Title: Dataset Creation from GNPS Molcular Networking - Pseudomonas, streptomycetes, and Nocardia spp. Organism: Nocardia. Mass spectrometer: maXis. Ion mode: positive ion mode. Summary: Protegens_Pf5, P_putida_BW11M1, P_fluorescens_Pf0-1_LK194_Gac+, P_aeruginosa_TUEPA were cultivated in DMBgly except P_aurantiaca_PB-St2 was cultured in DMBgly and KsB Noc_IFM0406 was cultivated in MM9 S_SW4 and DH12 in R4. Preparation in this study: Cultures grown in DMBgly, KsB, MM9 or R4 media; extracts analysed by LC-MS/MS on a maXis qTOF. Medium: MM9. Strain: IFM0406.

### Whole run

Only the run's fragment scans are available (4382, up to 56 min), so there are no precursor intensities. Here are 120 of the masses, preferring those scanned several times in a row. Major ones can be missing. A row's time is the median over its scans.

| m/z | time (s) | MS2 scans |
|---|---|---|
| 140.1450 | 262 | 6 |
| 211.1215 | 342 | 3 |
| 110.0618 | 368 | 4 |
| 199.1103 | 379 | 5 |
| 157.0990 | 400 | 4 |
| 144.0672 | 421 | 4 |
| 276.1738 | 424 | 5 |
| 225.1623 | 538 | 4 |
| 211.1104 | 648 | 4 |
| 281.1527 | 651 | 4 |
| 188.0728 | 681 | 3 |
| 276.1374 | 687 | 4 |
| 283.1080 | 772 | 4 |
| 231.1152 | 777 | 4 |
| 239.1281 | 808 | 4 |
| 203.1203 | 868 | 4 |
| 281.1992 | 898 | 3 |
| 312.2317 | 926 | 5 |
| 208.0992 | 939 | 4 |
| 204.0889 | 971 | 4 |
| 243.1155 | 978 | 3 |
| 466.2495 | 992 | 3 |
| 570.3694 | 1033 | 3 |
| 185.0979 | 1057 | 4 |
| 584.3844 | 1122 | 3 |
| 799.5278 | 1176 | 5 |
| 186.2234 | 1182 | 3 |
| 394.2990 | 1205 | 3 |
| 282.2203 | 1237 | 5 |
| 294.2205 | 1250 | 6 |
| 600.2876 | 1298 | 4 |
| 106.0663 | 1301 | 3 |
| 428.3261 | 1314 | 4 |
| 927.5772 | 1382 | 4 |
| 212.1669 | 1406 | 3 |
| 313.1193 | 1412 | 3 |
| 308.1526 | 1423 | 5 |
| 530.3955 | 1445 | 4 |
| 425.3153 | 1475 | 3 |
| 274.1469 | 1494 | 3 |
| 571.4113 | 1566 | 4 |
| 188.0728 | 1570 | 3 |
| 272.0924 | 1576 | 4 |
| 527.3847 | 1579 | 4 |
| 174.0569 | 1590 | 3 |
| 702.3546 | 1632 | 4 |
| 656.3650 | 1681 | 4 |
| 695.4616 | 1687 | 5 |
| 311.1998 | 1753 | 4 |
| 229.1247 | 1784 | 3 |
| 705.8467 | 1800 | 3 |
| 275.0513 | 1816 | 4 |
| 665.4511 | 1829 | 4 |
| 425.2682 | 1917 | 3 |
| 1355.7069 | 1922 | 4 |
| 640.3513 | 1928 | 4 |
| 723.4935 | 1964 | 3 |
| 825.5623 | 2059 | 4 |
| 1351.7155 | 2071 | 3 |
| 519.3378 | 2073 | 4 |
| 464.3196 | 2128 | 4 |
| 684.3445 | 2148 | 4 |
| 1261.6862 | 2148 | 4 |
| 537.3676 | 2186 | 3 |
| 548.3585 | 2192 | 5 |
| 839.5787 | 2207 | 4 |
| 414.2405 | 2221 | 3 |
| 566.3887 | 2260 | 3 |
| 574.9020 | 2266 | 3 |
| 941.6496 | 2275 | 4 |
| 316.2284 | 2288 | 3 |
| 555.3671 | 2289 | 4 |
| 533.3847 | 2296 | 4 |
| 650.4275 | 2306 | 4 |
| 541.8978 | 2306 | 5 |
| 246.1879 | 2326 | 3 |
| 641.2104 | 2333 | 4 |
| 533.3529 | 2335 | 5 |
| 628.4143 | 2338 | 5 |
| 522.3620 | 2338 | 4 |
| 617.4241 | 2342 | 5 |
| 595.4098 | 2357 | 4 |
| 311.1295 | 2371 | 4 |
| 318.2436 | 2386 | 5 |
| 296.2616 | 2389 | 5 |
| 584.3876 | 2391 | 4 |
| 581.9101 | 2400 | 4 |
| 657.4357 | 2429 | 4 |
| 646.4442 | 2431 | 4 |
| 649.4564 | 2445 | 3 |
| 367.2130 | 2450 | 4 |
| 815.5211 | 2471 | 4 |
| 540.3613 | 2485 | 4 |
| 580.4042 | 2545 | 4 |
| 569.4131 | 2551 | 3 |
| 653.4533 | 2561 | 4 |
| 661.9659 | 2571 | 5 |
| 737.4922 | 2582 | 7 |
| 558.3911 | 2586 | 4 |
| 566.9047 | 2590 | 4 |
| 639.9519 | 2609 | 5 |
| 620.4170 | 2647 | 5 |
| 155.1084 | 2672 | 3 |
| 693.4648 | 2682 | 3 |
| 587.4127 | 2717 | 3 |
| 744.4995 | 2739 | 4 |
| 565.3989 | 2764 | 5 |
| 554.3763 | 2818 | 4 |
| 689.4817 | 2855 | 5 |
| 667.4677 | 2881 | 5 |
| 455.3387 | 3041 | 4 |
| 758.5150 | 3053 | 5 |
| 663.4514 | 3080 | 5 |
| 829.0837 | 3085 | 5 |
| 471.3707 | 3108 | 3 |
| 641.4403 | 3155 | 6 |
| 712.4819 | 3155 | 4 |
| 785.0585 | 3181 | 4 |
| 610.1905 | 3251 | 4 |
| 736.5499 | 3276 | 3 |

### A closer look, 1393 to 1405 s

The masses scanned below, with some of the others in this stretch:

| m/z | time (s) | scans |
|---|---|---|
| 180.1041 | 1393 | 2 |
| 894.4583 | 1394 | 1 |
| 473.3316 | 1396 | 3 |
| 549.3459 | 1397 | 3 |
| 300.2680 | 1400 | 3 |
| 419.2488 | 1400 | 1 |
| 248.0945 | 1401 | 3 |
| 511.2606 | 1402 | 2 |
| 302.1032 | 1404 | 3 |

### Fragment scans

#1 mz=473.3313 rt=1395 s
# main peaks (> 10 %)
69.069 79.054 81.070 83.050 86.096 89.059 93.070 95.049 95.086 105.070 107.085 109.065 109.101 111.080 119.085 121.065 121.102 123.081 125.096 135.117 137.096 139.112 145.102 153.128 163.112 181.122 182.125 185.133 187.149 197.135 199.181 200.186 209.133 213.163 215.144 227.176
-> Small ions: 145.102 C11H13+, 135.117 C10H15+, 121.102 C9H13+, 119.085 C9H11+, 109.101 C8H13+, 107.085 C8H11+, 105.070 C8H9+, 95.086 C7H11+, 93.070 C7H9+, 89.059 C4H9O2+, 86.096 C5H12N+, 83.050 C5H7O+, 81.070 C6H9+, 79.054 C6H7+, 69.069 C5H9+. Possible markers: 89.059 (polyethylene glycol unit), 86.096 (leucine or isoleucine immonium).

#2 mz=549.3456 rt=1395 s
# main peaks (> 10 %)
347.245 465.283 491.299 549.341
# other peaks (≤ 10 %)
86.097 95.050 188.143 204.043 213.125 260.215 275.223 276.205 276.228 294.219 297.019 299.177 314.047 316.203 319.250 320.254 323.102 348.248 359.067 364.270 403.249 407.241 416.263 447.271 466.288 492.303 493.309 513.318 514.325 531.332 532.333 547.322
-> Tentative formulas, best first: C26H49N2O10+ 0.09. Precursor loses H2O to 531.332, 2 H2O to 513.318. Small ions: 95.050 C6H7O+, 86.097 C5H12N+. Possible markers: 86.097 (leucine or isoleucine immonium).

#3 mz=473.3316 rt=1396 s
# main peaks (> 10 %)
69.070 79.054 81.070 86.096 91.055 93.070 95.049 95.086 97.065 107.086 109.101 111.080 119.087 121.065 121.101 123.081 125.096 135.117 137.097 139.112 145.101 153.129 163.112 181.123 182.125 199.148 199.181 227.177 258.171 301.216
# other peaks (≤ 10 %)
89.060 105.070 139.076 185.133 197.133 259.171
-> Small ions: 145.101 C11H13+, 137.097 C9H13O+, 135.117 C10H15+, 121.101 C9H13+, 109.101 C8H13+, 107.086 C8H11+, 105.070 C8H9+, 95.086 C7H11+, 93.070 C7H9+, 91.055 C7H7+, 89.060 C4H9O2+, 86.096 C5H12N+, 81.070 C6H9+, 79.054 C6H7+, 69.070 C5H9+. Possible markers: 86.096 (leucine or isoleucine immonium).

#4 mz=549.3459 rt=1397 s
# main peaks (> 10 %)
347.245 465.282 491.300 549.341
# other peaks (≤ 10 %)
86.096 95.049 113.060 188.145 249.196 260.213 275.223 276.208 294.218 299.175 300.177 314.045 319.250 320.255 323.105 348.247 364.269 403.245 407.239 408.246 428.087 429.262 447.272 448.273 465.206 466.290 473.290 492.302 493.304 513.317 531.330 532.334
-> Precursor loses H2O to 531.330. Small ions: 86.096 C5H12N+. Possible markers: 86.096 (leucine or isoleucine immonium).

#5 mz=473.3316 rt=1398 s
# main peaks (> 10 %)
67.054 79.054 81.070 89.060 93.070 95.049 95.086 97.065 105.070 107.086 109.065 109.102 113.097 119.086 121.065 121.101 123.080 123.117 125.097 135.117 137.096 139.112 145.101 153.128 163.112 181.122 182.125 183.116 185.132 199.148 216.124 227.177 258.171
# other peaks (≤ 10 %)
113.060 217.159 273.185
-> Small ions: 153.128 C10H17O+, 145.101 C11H13+, 135.117 C10H15+, 123.117 C9H15+, 121.101 C9H13+, 119.086 C9H11+, 109.102 C8H13+, 107.086 C8H11+, 105.070 C8H9+, 95.086 C7H11+, 93.070 C7H9+, 89.060 C4H9O2+, 81.070 C6H9+, 79.054 C6H7+, 67.054 C5H7+.

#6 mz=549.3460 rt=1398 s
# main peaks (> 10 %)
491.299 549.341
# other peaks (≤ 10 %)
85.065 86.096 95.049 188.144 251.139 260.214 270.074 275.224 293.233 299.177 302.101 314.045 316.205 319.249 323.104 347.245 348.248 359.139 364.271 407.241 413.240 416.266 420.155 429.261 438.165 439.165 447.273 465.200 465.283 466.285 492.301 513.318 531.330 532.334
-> Precursor loses H2O to 531.330, 2 H2O to 513.318. Small ions: 86.096 C5H12N+.

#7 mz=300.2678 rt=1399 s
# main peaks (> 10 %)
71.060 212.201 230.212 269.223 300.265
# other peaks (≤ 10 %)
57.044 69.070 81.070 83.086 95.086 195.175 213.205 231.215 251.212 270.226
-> Tentative formulas, best first: C16H34N3O2+ 0.22. Precursor loses CH5N to 269.223. Small ions: 83.086 C6H11+, 81.070 C6H9+, 71.060 C3H7N2+, 57.044 C2H5N2+.

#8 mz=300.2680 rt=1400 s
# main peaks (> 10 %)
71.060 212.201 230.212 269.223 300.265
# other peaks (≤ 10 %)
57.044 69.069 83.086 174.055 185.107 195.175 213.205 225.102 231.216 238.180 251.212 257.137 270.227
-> Tentative formulas, best first: C16H34N3O2+ 0.11. Precursor loses CH5N to 269.223. Small ions: 83.086 C6H11+, 71.060 C3H7N2+, 57.044 C2H5N2+.

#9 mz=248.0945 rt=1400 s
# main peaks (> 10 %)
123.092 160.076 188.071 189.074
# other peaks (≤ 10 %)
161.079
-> Ion C13H14NO4+, likely [M+H]+ of C13H13NO4; structure open.
Fragment ions: 160.076: C10H10NO+; 188.071: C11H10NO2+

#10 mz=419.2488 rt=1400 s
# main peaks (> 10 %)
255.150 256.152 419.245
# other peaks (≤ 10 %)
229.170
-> Ion C25H31N4O2+, likely [M+H]+ of C25H30N4O2; structure open.
Fragment ions: 229.170: C15H21N2+; 255.150: C16H19N2O+

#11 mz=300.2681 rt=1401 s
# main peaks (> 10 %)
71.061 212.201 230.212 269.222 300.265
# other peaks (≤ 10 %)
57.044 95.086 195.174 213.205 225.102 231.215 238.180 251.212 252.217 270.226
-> Tentative formulas, best first: C16H34N3O2+ 0.12. Precursor loses CH5N to 269.222. Small ions: 95.086 C7H11+, 71.061 C3H7N2+, 57.044 C2H5N2+.

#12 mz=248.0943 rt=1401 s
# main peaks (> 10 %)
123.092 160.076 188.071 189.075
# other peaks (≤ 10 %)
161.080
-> Ion C13H14NO4+, likely [M+H]+ of C13H13NO4; structure open.
Fragment ions: 160.076: C10H10NO+; 188.071: C11H10NO2+

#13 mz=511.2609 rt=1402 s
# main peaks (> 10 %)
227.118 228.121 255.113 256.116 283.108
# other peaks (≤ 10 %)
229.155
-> Ion C27H35N4O6+, likely [M+H]+ of C27H34N4O6; structure open.
Fragment ions: 227.118: C14H15N2O+; 229.155: C11H21N2O3+; 255.113: C15H15N2O2+; 283.108: C16H15N2O3+

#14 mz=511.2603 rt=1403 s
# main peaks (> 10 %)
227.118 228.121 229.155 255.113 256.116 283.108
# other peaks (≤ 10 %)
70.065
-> Ion C27H35N4O6+, likely [M+H]+ of C27H34N4O6; structure open.
Fragment ions: 70.065: C4H8N+; 227.118: C14H15N2O+; 229.155: C11H21N2O3+; 255.113: C15H15N2O2+; 283.108: C16H15N2O3+

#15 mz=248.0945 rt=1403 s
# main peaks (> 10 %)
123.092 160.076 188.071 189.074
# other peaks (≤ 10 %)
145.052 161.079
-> Ion C13H14NO4+, likely [M+H]+ of C13H13NO4; structure open.
Fragment ions: 160.076: C10H10NO+; 188.071: C11H10NO2+

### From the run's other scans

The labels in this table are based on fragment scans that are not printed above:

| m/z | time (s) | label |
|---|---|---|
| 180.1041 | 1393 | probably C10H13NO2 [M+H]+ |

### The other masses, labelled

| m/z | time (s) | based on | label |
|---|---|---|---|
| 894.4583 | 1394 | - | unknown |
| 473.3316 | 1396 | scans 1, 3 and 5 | unknown |
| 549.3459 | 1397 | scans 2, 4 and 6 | unknown |
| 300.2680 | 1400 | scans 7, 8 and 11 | unknown |
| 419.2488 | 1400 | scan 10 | probably C25H30N4O2 [M+H]+ |
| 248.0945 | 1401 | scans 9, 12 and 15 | probably C13H13NO4 [M+H]+ |
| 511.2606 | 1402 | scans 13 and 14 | probably C27H34N4O6 [M+H]+ |
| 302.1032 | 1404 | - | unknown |